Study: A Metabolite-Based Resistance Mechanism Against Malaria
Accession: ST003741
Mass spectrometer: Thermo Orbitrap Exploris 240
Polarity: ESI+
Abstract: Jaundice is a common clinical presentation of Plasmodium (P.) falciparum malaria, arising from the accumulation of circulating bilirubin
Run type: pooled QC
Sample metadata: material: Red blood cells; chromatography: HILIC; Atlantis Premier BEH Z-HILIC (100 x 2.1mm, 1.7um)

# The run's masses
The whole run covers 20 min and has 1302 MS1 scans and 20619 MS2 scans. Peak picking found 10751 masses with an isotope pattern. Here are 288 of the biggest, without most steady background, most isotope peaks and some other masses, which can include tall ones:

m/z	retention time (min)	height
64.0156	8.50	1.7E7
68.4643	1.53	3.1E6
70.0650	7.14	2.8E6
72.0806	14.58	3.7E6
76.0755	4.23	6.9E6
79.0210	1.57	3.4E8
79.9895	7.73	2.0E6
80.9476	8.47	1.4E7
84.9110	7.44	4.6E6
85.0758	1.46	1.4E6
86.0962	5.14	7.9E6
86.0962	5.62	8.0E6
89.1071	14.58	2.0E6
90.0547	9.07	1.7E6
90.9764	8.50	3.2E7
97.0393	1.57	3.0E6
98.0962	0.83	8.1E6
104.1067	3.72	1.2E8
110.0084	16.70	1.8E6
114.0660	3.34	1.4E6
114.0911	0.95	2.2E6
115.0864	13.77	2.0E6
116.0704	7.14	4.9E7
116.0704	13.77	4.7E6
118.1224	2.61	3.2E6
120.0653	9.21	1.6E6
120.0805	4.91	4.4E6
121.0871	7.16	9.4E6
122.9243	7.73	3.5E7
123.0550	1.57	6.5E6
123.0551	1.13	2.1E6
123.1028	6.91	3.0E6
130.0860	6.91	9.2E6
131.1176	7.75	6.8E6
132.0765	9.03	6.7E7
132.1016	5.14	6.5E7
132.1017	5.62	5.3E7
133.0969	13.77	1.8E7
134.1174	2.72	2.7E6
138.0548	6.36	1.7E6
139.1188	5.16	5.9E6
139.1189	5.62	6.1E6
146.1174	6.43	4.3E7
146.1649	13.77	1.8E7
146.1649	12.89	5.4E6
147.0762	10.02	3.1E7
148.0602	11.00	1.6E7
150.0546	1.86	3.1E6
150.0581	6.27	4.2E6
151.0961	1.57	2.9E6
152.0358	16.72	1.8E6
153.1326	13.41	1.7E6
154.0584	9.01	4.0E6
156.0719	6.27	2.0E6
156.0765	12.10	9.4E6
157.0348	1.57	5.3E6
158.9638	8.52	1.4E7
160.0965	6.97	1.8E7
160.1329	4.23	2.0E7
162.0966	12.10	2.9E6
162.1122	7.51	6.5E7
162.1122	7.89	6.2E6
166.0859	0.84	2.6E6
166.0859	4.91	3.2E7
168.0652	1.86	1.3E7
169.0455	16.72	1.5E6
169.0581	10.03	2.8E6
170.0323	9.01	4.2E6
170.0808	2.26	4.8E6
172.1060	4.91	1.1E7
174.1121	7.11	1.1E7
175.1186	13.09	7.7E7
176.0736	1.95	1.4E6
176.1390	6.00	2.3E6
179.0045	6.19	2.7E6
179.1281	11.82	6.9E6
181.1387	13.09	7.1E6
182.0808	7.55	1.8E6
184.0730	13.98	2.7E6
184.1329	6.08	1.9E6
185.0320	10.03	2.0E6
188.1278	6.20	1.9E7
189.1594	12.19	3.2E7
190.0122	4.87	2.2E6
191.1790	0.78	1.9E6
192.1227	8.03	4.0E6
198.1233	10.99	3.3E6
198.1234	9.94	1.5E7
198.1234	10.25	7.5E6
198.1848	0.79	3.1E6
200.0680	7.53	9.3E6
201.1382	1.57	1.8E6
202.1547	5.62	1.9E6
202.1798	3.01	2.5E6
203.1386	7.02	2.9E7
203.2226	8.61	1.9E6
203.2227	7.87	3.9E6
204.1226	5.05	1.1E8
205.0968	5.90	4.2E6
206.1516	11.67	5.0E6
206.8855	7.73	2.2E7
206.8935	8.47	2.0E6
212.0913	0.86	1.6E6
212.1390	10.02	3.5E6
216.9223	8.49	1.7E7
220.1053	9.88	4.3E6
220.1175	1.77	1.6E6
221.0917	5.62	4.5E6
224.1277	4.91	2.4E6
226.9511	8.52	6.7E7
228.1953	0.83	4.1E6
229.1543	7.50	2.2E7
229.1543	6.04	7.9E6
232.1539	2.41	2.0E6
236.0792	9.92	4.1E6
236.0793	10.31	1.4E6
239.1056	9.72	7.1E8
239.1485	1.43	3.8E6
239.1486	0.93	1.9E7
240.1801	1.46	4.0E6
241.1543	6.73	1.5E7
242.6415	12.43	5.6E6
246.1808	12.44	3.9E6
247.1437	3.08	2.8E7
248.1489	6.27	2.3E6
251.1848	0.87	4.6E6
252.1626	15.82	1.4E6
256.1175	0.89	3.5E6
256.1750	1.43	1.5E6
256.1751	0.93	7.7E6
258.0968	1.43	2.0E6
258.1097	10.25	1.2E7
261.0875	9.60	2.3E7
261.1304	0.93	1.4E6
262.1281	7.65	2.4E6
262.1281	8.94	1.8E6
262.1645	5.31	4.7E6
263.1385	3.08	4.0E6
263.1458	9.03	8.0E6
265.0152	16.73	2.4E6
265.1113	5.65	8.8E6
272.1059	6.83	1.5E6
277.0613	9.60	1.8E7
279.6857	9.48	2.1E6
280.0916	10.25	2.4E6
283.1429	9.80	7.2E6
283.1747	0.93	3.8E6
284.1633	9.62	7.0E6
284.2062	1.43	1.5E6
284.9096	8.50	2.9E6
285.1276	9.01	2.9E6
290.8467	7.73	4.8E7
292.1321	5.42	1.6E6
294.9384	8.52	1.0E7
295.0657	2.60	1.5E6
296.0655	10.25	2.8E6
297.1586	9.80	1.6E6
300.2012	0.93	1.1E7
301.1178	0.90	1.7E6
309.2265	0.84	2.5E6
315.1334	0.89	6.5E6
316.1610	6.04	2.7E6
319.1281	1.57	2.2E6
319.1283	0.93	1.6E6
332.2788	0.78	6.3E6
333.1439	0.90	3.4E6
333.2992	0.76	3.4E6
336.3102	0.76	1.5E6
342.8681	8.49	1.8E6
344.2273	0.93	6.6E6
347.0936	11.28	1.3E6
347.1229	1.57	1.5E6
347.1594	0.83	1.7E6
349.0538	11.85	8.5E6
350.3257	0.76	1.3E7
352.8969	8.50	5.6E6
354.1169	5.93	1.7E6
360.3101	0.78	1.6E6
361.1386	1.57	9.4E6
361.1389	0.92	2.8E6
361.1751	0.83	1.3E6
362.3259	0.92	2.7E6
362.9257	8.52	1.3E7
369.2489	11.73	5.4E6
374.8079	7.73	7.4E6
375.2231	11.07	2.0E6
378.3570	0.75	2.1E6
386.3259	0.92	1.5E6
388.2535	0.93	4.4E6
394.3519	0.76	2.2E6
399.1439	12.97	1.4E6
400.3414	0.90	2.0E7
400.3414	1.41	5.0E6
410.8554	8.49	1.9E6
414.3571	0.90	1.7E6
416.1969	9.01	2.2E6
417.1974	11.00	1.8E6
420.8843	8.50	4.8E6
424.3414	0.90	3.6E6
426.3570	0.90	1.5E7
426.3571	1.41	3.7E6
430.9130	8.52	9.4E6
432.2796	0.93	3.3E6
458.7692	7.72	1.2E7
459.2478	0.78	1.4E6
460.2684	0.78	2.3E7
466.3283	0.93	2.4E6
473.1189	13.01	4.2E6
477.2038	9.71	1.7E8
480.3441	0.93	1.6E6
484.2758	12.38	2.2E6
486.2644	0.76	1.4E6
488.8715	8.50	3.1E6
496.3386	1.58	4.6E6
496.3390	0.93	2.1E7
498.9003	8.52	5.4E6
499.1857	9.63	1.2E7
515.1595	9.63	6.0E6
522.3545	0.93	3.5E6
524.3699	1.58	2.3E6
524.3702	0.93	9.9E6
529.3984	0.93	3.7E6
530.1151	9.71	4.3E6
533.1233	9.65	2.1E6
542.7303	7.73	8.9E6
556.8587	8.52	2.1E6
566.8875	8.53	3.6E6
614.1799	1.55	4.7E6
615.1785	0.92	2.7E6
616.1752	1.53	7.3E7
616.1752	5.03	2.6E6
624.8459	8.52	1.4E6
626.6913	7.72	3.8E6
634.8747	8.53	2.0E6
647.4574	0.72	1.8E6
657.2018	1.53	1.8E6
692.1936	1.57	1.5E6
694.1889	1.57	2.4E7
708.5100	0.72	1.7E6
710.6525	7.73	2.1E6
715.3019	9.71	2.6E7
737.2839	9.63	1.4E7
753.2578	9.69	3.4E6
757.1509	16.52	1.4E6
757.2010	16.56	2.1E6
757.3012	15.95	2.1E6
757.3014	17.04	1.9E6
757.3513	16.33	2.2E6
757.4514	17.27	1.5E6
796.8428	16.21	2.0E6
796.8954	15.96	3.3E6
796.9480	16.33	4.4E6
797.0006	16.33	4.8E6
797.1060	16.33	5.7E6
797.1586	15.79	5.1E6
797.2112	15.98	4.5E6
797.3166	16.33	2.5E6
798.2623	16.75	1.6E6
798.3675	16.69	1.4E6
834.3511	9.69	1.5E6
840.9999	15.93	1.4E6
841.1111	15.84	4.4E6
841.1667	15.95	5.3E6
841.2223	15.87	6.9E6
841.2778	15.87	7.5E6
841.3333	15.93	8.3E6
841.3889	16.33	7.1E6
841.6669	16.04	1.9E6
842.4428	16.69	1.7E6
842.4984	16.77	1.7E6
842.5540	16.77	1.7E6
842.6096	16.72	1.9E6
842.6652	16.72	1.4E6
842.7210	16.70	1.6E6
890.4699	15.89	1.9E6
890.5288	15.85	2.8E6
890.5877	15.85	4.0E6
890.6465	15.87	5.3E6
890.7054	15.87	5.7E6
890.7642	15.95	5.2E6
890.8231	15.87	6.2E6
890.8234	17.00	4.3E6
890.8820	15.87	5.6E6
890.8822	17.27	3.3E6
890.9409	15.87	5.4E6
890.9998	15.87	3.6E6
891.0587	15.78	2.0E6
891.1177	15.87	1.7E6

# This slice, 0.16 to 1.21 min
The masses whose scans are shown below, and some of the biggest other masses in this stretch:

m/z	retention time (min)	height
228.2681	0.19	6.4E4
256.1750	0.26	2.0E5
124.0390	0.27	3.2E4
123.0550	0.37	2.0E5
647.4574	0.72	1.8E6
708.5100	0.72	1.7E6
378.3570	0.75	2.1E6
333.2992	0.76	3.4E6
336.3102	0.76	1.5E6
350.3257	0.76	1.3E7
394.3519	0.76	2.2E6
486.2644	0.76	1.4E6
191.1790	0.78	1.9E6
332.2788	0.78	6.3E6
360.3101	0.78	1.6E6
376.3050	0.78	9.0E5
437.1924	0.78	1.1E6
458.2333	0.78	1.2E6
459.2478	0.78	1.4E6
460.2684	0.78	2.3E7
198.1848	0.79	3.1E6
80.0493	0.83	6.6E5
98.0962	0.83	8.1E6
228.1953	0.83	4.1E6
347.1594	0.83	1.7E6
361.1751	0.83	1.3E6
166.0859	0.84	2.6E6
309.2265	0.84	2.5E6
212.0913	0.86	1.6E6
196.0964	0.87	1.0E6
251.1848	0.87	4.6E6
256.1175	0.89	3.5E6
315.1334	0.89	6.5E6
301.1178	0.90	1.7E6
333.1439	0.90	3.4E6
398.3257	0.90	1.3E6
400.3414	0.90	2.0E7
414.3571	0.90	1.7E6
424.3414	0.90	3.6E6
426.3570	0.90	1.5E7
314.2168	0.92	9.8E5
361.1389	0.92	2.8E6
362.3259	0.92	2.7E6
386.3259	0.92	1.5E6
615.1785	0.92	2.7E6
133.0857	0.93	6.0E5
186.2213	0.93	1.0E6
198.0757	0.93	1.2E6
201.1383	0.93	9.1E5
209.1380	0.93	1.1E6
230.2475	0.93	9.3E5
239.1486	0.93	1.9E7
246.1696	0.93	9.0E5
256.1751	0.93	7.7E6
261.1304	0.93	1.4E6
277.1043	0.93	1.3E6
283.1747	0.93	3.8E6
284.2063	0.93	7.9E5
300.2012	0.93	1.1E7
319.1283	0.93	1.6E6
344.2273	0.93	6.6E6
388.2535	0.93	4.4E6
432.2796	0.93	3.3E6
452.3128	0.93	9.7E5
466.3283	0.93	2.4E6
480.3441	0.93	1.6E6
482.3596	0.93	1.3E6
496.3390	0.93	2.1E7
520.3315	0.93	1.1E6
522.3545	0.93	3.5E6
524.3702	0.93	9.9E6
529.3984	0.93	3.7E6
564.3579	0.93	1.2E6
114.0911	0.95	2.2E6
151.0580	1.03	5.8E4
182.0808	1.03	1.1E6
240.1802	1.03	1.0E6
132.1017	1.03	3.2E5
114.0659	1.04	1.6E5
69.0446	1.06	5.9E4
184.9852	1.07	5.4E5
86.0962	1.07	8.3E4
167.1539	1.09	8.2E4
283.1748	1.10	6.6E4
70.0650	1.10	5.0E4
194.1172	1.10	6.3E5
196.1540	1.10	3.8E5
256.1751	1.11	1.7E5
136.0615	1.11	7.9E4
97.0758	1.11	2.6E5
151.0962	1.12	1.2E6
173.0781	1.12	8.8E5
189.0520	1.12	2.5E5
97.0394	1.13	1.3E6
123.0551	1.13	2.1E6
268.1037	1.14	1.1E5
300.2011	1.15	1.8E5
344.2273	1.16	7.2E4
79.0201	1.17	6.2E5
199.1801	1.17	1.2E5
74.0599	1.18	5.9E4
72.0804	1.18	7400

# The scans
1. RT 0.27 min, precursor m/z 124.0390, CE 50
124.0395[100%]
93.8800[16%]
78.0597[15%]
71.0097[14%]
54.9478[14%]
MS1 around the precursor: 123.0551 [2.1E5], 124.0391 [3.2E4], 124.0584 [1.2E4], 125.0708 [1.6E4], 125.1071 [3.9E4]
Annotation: Ion formula probably C6H6NO2+. The spectrum may be mixed.

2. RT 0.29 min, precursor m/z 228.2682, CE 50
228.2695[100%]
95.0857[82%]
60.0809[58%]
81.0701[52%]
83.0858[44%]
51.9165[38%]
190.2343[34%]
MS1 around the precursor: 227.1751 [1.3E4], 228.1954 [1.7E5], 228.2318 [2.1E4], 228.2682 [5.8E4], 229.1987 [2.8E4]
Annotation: Composition C15H34N+; not identified further. The spectrum may be mixed.

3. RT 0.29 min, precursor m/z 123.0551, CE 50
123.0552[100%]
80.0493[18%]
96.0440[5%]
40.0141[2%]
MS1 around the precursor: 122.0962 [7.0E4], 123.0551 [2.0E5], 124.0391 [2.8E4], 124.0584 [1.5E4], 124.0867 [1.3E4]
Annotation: Tentatively Nicotinamide, NC(=O)c1cccnc1 or a related isomer (C6H6N2O, [M+H]+). Estimated probability 0.53.
Peak assignments:
  123.0552: C6H7N2O+ precursor
  96.0440: C5H6NO+ (HCN lost)
  80.0493: C5H6N+ (HNCO lost)
Candidates for C6H6N2O [M+H]+, with the chance of each:
  Nicotinamide, NC(=O)c1cccnc1 (49%)
  Isonicotinamide, NC(=O)c1ccncc1 (20%)
  something else (31%)

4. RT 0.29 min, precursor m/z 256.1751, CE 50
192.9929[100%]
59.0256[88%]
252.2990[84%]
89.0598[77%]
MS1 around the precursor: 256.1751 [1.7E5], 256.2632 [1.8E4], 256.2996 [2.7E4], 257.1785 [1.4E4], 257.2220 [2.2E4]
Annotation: Composition C10H26NO6+; not identified further. This ion alone may not settle the call.

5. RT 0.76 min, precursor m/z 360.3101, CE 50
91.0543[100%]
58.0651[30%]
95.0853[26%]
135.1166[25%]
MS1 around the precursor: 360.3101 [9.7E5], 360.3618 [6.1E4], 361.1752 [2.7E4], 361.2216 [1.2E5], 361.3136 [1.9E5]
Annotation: Ion formula probably C20H42NO4+. Estimated probability 0.63.
Peak assignments:
  135.1166: C10H15+
  95.0853: C7H11+
  91.0543: C7H7+
  58.0651: C3H8N+

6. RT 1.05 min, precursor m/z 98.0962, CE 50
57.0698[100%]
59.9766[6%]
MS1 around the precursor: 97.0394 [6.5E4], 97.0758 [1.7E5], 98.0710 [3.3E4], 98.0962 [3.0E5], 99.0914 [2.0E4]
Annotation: Composition C6H12N+; not identified further. This scan alone may not settle the call. Estimated probability 0.97.
Peak assignments:
  57.0698: C4H9+ (C2H3N lost)

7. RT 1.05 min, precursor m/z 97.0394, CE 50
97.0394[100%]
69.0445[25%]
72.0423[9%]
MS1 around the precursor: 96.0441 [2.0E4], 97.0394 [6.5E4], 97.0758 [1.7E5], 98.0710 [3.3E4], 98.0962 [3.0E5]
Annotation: Likely formula C4H4N2O ([M+H]+, ion C4H5N2O+). Estimated probability 0.83. The spectrum may be mixed.
Peak assignments:
  97.0394: C4H5N2O+ precursor
  69.0445: C3H5N2+ (CO lost)
Candidates for C4H4N2O [M+H]+, with the chance of each:
  1H-imidazole-5-carbaldehyde, O=Cc1cnc[nH]1 (12%)
  Pyrimidone, Oc1ncccn1 (8%)
  something else (80%)

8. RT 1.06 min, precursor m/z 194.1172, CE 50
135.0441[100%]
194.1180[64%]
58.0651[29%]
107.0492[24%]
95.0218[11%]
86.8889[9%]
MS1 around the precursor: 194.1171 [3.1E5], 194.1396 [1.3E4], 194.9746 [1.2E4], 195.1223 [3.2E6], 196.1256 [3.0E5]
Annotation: Precursor loses C3H9N to 135.0441. By mass alone: 107.0492 C7H7O+, 58.0651 C3H8N+. Formula: undetermined. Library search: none.

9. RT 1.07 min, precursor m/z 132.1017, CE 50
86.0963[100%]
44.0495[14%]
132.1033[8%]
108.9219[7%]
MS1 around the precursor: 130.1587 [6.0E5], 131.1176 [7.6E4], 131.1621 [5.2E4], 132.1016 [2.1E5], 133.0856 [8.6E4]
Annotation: Likely formula C6H13NO2 ([M+H]+, ion C6H14NO2+). Estimated probability 0.83. Class: Carboxylic acids and derivatives.
Peak assignments:
  132.1033: C6H14NO2+ precursor
  86.0963: C5H12N+ (CH2O2 lost)
  44.0495: C2H6N+ (C4H8O2 lost)
Candidates for C6H13NO2 [M+H]+, with the chance of each:
  Isoleucine, CCC(C)C(N)C(=O)O (19%)
  Leucine, CC(C)CC(N)C(=O)O (4%)
  something else (77%)

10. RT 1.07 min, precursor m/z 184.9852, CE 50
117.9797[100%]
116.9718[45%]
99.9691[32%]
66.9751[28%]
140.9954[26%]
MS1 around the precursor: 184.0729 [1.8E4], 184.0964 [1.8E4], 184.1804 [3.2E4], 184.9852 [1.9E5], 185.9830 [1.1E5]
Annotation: Reads as inorganic or metal-containing ion. Estimated probability 0.65.

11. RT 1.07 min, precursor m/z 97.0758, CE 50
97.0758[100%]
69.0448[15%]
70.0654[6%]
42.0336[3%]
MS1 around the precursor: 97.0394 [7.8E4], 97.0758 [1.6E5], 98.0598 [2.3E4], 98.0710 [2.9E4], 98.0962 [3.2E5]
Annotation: Likely formula C5H8N2 ([M+H]+, ion C5H9N2+). Estimated probability 0.88.
Peak assignments:
  97.0758: C5H9N2+ precursor
  70.0654: C4H8N+ (HCN lost)
  69.0448: C3H5N2+ (C2H4 lost)
  42.0336: C2H4N+ (C3H5N lost)

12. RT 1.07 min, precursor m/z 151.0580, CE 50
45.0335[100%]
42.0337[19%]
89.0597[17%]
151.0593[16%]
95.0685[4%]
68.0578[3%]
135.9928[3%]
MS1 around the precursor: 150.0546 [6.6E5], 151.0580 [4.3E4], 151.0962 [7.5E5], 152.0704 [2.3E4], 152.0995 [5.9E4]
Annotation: Composition C8H8NO2+; not identified further. What was isolated is the M+1 isotope of that ion. Estimated probability 0.94. The spectrum may be mixed.

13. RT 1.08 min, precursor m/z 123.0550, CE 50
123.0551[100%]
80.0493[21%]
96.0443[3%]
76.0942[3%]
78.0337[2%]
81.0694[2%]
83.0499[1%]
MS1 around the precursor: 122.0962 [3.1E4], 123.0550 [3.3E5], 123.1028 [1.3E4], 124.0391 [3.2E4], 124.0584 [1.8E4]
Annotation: [M+H]+ of C6H6N2O; probably Nicotinamide, NC(=O)c1cccnc1 or a near isomer. Estimated probability 0.71. Class: Pyridines and derivatives.
Peak assignments:
  123.0551: C6H7N2O+ precursor
  96.0443: C5H6NO+ (HCN lost)
  83.0499: C5H7O+ (CN2 lost)
  80.0493: C5H6N+ (HNCO lost)
  78.0337: C5H4N+ (CH3NO lost)
Candidates for C6H6N2O [M+H]+, with the chance of each:
  Nicotinamide, NC(=O)c1cccnc1 (44%)
  something else (56%)

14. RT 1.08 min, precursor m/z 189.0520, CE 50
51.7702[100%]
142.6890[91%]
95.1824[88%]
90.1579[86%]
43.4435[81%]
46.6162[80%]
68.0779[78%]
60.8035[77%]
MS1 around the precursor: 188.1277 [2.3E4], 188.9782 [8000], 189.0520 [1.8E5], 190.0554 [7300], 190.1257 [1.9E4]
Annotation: Composition C6H14KO4+; not identified further. This ion alone may not settle the call. Much of the strong signal is not assigned to this ion.

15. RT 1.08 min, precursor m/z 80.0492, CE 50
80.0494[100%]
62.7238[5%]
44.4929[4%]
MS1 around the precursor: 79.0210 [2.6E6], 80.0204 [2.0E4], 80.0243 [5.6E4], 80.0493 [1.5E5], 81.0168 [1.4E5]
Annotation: Ion formula probably C5H6N+. This scan alone may not settle the call.

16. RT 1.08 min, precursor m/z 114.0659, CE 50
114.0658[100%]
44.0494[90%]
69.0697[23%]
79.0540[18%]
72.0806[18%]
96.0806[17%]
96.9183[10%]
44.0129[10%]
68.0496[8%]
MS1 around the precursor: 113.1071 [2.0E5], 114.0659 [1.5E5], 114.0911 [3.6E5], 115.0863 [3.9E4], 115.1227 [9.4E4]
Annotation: Likely formula C4H7N3O ([M+H]+, ion C4H8N3O+). This scan alone may not settle the call. Estimated probability 0.92. The spectrum may be mixed.
Peak assignments:
  114.0658: C4H8N3O+ precursor
  44.0494: C2H6N+ (C2H2N2O lost)
  44.0129: CH2NO+ (C3H6N2 lost)
Candidates for C4H7N3O [M+H]+, with the chance of each:
  Creatinine, CN1CC(=O)NC1=N (44%)
  something else (56%)

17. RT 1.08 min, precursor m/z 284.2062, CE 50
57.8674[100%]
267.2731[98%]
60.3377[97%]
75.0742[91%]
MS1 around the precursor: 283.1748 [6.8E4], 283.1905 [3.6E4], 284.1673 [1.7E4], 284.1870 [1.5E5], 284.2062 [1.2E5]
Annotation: Ion formula probably C12H30NO6+. This scan alone may not settle the call. Much of the strong signal is not assigned to this ion. The spectrum may be mixed.

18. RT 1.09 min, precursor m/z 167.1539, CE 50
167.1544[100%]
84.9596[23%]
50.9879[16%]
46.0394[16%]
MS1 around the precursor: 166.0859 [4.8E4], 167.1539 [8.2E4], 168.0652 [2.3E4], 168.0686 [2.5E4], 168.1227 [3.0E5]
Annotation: Ion formula probably C10H19N2+.

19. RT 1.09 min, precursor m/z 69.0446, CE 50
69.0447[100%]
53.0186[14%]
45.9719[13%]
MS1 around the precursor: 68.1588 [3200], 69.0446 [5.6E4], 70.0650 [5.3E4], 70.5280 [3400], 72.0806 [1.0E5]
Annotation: Composition C3H5N2+; not identified further. May be an in-source fragment.

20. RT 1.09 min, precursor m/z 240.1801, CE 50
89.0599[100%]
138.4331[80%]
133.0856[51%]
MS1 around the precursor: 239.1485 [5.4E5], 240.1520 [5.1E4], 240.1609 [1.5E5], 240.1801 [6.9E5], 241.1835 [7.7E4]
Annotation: Composition C10H26NO5+; not identified further. This scan alone may not settle the call. Much of the strong signal is not assigned to this ion.

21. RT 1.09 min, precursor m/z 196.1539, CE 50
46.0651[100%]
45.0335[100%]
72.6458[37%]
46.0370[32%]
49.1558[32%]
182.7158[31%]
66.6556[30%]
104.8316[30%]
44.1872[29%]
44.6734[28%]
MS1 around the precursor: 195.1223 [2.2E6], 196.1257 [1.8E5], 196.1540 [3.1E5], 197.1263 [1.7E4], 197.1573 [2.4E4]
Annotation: Ion formula probably C8H22NO4+. This scan alone may not settle the call. Much of the strong signal is not assigned to this ion.

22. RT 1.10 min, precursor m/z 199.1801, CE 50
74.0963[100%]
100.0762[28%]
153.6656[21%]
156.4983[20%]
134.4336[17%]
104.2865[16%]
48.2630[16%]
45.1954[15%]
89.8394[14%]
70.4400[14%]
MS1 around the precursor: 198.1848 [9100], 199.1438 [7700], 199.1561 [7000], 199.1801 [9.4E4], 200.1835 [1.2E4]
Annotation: Likely formula C11H22N2O ([M+H]+, ion C11H23N2O+). Much of the strong signal is not assigned to this ion.

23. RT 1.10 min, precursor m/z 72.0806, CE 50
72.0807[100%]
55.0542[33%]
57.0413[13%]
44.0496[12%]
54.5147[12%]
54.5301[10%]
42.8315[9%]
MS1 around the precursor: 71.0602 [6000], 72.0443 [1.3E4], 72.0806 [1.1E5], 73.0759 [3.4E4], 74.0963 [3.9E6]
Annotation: Likely formula C4H9N ([M+H]+, ion C4H10N+). Estimated probability 0.83.
Peak assignments:
  72.0807: C4H10N+ precursor
  55.0542: C4H7+ (NH3 lost)
  44.0496: C2H6N+ (C2H4 lost)
Candidates for C4H9N [M+H]+, with the chance of each:
  Pyrrolidine, C1CCNC1 (18%)
  something else (82%)

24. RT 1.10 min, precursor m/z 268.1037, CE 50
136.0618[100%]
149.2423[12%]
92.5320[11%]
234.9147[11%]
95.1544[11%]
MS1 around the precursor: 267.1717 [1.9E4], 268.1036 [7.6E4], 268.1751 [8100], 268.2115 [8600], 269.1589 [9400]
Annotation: Composition C10H14N5O4+; not identified further. This scan alone may not settle the call. Estimated probability 0.91.
Peak assignments:
  136.0618: C5H6N5+ (C5H8O4 lost)
Candidates for C10H13N5O4 [M+H]+, with the chance of each:
  2-(hydroxymethyl)-5-(2-imino-1H-purin-9-yl)oxolane-3,4-diol, N=c1nc2c(c[nH]1)ncn2C1OC(CO)C(O)C1O (13%)
  Adenosine, Nc1ncnc2c1ncn2C1OC(CO)C(O)C1O (5%)
  2-(6-aminopurin-9-yl)oxane-3,4,5-triol, Nc1ncnc2c1ncn2C1OCC(O)C(O)C1O (4%)
  something else (78%)

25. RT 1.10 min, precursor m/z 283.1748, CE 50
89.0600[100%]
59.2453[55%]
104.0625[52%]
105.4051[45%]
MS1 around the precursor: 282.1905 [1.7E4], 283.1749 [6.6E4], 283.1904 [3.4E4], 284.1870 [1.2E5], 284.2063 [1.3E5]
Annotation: [M+H]+ of C12H26O7; best candidate, uncertain: Hexaethylene glycol, OCCOCCOCCOCCOCCOCCO. Estimated probability 0.57. Class: Organooxygen compounds. This scan alone may not settle the call.
Peak assignments:
  104.0625: C8H8+•
  89.0600: C4H9O2+ (C8H18O5 lost)
Candidates for C12H26O7 [M+H]+, with the chance of each:
  Hexaethylene glycol, OCCOCCOCCOCCOCCOCCO (57%)
  something else (43%)

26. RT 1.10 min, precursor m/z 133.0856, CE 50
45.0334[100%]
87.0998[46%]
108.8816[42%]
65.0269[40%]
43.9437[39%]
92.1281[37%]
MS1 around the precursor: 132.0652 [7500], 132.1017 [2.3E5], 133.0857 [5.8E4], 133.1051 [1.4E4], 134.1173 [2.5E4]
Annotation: Likely formula C6H12O3 ([M+H]+, ion C6H13O3+). Much of the strong signal is not assigned to this ion.

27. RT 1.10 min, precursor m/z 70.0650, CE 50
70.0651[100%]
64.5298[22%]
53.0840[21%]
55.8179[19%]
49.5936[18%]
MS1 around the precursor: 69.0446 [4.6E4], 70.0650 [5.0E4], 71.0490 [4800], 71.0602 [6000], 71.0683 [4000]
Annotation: Composition C4H8N+; not identified further. May be an in-source fragment.

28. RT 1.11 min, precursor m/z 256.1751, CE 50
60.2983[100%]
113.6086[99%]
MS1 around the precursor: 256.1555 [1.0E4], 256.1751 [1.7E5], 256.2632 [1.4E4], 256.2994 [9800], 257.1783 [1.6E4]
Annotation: Composition C10H26NO6+; not identified further. This scan alone may not settle the call. Much of the strong signal is not assigned to this ion.

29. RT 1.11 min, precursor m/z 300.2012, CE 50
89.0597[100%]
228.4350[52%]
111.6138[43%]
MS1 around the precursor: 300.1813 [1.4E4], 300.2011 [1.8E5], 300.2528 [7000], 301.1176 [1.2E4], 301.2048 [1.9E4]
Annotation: Tentatively Hexaethylene glycol, OCCOCCOCCOCCOCCOCCO or a related isomer (C12H26O7, [M+NH4]+). This scan alone may not settle the call. Estimated probability 0.60.
Peak assignments:
  89.0597: C4H9O2+
Candidates for C12H26O7 [M+NH4]+, with the chance of each:
  Hexaethylene glycol, OCCOCCOCCOCCOCCOCCO (35%)
  something else (65%)

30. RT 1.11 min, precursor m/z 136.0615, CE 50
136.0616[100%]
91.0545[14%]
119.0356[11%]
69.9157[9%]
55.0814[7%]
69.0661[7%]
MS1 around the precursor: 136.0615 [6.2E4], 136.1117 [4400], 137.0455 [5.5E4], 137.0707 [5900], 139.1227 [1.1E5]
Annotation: Ion formula probably C5H6N5+.

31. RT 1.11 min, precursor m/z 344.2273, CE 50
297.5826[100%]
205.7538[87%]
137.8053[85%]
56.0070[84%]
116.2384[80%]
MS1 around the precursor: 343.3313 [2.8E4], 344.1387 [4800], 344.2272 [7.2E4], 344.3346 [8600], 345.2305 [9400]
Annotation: Ion formula probably C14H34NO8+. This scan alone may not settle the call. Much of the strong signal is not assigned to this ion.

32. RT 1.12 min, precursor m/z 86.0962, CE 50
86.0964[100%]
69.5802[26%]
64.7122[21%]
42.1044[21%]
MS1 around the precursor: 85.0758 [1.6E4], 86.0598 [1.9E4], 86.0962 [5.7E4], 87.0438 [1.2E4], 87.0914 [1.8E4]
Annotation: Composition C5H12N+; not identified further. This scan alone may not settle the call.

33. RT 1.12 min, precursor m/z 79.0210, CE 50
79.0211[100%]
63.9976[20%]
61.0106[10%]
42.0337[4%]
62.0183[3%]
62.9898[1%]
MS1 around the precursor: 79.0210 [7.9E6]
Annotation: Likely Dimethyl sulfoxide, C[S+](C)[O-] (C2H6OS, [M+H]+). Estimated probability 0.89.
Peak assignments:
  79.0211: C2H7OS+ precursor
  62.9898: CH3OS+ (CH4 lost)
  61.0106: C2H5S+ (H2O lost)
Candidates for C2H6OS [M+H]+, with the chance of each:
  Dimethyl sulfoxide, C[S+](C)[O-] (89%)
  something else (11%)

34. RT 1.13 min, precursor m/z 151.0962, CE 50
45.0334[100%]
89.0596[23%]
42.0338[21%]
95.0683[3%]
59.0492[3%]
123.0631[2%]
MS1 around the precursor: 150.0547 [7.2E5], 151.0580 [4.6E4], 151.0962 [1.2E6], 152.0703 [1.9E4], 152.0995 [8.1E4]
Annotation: Appears at about the same time as scan 14, and together they fit one molecule, C6H14O4, as [M+K]+ there and [M+H]+ here. [M+H]+ of C6H14O4; best candidate, uncertain: Triethylene glycol, OCCOCCOCCO. Estimated probability 0.55. Class: Organooxygen compounds.
Peak assignments:
  89.0596: C4H9O2+ (C2H6O2 lost)
  45.0334: C2H5O+ (C4H10O3 lost)
Candidates for C6H14O4 [M+H]+, with the chance of each:
  Triethylene glycol, OCCOCCOCCO (55%)
  something else (45%)

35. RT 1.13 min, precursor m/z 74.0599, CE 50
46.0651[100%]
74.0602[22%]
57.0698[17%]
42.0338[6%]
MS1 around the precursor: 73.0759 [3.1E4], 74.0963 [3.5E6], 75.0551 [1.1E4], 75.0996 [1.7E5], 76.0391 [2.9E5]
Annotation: Likely formula C3H7NO ([M+H]+, ion C3H8NO+). Estimated probability 0.83. The spectrum may be mixed.
Peak assignments:
  74.0602: C3H8NO+ precursor
  46.0651: C2H8N+ (CO lost)
  42.0338: C2H4N+ (CH4O lost)
Candidates for C3H7NO [M+H]+, with the chance of each:
  Dimethylformamide, CN(C)C=O (38%)
  N-Methylacetamide, CNC(C)=O (9%)
  2-methyloxiran-2-amine, CC1(N)CO1 (7%)
  something else (46%)

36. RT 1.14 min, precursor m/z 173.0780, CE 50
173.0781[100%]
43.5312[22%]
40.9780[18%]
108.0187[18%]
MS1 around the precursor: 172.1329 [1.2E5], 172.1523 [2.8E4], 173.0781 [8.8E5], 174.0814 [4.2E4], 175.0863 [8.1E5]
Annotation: Appears at about the same time as scan 34, and the two masses fit one molecule, C6H14O4, as [M+H]+ there and [M+Na]+ here. So this ion is probably C6H14NaO4+.

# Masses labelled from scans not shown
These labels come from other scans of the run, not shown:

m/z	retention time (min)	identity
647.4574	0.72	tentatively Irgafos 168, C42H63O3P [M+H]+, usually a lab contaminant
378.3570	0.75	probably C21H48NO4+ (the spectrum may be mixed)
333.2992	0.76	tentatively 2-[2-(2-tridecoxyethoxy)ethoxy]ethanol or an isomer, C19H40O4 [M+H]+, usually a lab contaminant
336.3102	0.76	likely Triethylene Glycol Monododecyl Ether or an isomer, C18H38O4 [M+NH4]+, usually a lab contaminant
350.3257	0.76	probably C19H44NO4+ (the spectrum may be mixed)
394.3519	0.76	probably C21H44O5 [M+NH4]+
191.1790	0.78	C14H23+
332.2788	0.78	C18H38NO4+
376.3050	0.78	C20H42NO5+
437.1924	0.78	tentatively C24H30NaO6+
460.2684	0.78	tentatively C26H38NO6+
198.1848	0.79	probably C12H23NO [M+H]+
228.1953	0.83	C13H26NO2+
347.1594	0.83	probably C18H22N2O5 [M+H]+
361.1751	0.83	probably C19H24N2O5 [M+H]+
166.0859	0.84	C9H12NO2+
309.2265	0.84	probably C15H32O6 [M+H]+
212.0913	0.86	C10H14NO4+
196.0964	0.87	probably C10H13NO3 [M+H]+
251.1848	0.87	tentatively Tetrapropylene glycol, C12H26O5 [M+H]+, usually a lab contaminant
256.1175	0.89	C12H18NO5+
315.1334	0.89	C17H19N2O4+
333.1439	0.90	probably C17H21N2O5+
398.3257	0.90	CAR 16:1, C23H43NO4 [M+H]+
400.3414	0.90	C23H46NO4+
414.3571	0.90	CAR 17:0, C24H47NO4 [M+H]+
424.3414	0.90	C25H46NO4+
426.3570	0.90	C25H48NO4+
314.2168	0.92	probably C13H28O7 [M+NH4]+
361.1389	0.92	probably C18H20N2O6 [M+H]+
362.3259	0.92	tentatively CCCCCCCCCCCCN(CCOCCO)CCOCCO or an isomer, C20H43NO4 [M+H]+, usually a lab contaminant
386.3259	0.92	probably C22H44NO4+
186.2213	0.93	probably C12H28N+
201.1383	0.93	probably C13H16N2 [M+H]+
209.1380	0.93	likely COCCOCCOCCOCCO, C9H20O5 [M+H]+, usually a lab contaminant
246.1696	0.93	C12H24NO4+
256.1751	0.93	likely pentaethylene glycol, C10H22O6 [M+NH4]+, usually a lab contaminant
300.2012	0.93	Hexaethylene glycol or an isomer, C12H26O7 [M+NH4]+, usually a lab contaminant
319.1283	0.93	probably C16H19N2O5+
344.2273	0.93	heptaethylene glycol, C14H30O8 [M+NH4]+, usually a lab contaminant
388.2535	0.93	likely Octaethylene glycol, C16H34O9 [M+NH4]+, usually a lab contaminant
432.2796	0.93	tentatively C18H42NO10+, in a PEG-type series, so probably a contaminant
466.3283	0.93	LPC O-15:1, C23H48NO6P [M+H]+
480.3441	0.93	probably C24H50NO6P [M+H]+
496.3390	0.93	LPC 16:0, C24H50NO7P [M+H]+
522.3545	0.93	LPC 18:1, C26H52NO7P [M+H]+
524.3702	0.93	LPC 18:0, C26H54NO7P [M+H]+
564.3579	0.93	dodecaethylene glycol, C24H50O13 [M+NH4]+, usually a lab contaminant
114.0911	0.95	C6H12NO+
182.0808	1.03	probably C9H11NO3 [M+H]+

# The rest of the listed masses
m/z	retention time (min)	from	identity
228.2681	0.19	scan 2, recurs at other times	probably C15H34N+ (the spectrum may be mixed) (perhaps background, or a peak's tail)
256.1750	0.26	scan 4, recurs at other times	probably C10H26NO6+ (perhaps background, or a peak's tail)
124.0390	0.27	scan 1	tentatively C6H6NO2+ (the spectrum may be mixed)
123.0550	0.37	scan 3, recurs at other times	tentatively Nicotinamide or an isomer, C6H6N2O [M+H]+ (perhaps background, or a peak's tail)
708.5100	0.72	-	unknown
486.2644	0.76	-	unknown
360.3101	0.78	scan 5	tentatively C20H42NO4+
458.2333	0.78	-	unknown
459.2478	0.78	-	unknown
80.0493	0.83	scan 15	tentatively C5H6N+
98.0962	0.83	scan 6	probably C6H12N+
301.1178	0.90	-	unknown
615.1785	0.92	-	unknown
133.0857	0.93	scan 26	probably C6H12O3 [M+H]+ (the spectrum may be mixed)
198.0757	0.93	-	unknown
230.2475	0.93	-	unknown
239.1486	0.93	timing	probably [M+H]+ of the molecule that gives 256.1751 (likely pentaethylene glycol), usually a lab contaminant
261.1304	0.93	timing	probably [M+Na]+ of the molecule that gives 256.1751 (likely pentaethylene glycol), usually a lab contaminant
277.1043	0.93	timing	probably [M+K]+ of the molecule that gives 256.1751 (likely pentaethylene glycol), usually a lab contaminant
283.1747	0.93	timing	probably [M+H]+ of the molecule that gives 300.2012 (Hexaethylene glycol or an isomer), usually a lab contaminant
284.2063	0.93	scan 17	tentatively C12H30NO6+ (the spectrum may be mixed)
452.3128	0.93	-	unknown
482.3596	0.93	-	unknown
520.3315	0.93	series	likely an ethoxylated polymer, in a series 44.026 Da apart in neutral mass
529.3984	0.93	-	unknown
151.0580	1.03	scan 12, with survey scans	probably an isotope peak of 150.0547
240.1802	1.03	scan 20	probably C10H26NO5+ (the spectrum may be mixed)
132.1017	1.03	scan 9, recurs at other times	probably C6H13NO2 [M+H]+ (perhaps background, or a peak's tail)
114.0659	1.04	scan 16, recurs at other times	probably C4H7N3O [M+H]+ (the spectrum may be mixed) (perhaps background, or a peak's tail)
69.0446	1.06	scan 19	probably C3H5N2+
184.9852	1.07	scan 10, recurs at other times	probably an inorganic or metal-containing ion (perhaps background, or a peak's tail)
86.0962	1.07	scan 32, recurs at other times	probably C5H12N+ (perhaps background, or a peak's tail)
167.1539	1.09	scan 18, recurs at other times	tentatively C10H19N2+ (perhaps background, or a peak's tail)
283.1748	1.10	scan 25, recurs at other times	tentatively Hexaethylene glycol, C12H26O7 [M+H]+, usually a lab contaminant (perhaps background, or a peak's tail)
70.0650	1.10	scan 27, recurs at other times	probably C4H8N+ (perhaps background, or a peak's tail)
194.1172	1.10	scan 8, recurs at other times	unknown (perhaps background, or a peak's tail)
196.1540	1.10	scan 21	tentatively C8H22NO4+ (the spectrum may be mixed)
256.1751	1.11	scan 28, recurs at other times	probably C10H26NO6+ (the spectrum may be mixed) (perhaps background, or a peak's tail)
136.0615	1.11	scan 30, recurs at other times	tentatively C5H6N5+ (perhaps background, or a peak's tail)
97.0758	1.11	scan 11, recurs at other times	probably C5H8N2 [M+H]+ (perhaps background, or a peak's tail)
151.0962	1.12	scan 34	tentatively Triethylene glycol, C6H14O4 [M+H]+, usually a lab contaminant
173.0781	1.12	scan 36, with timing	probably [M+Na]+ of the molecule that gives 151.0962 (tentatively Triethylene glycol), usually a lab contaminant
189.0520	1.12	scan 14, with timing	probably [M+K]+ of the molecule that gives 151.0962 (tentatively Triethylene glycol), usually a lab contaminant
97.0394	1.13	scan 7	probably C4H4N2O [M+H]+ (the spectrum may be mixed)
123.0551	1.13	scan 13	likely Nicotinamide or an isomer, C6H6N2O [M+H]+
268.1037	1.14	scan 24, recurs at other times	probably C10H14N5O4+ (perhaps background, or a peak's tail)
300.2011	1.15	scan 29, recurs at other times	tentatively Hexaethylene glycol or an isomer, C12H26O7 [M+NH4]+, usually a lab contaminant (perhaps background, or a peak's tail)
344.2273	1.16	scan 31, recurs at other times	tentatively C14H34NO8+ (the spectrum may be mixed) (perhaps background, or a peak's tail)
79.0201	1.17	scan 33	likely Dimethyl sulfoxide, C2H6OS [M+H]+, usually a lab contaminant
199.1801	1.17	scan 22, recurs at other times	probably C11H22N2O [M+H]+ (the spectrum may be mixed) (perhaps background, or a peak's tail)
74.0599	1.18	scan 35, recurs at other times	probably C3H7NO [M+H]+ (the spectrum may be mixed) (perhaps background, or a peak's tail)
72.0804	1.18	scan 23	probably C4H9N [M+H]+

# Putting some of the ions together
- At 0.93 min, 2 masses probably come from one molecule, Hexaethylene glycol or an isomer (C12H26O7), usually a lab contaminant: 300.2012 [M+NH4]+ and 283.1747 [M+H]+.
- At 0.93 min, 4 masses probably come from one molecule, likely pentaethylene glycol (C10H22O6), usually a lab contaminant: 256.1751 [M+NH4]+, 239.1486 [M+H]+, 261.1304 [M+Na]+ and 277.1043 [M+K]+.
- At 1.12 min, 3 masses probably come from one molecule, tentatively Triethylene glycol (C6H14O4), usually a lab contaminant: 151.0962 [M+H]+, 173.0781 [M+Na]+ and 189.0520 [M+K]+.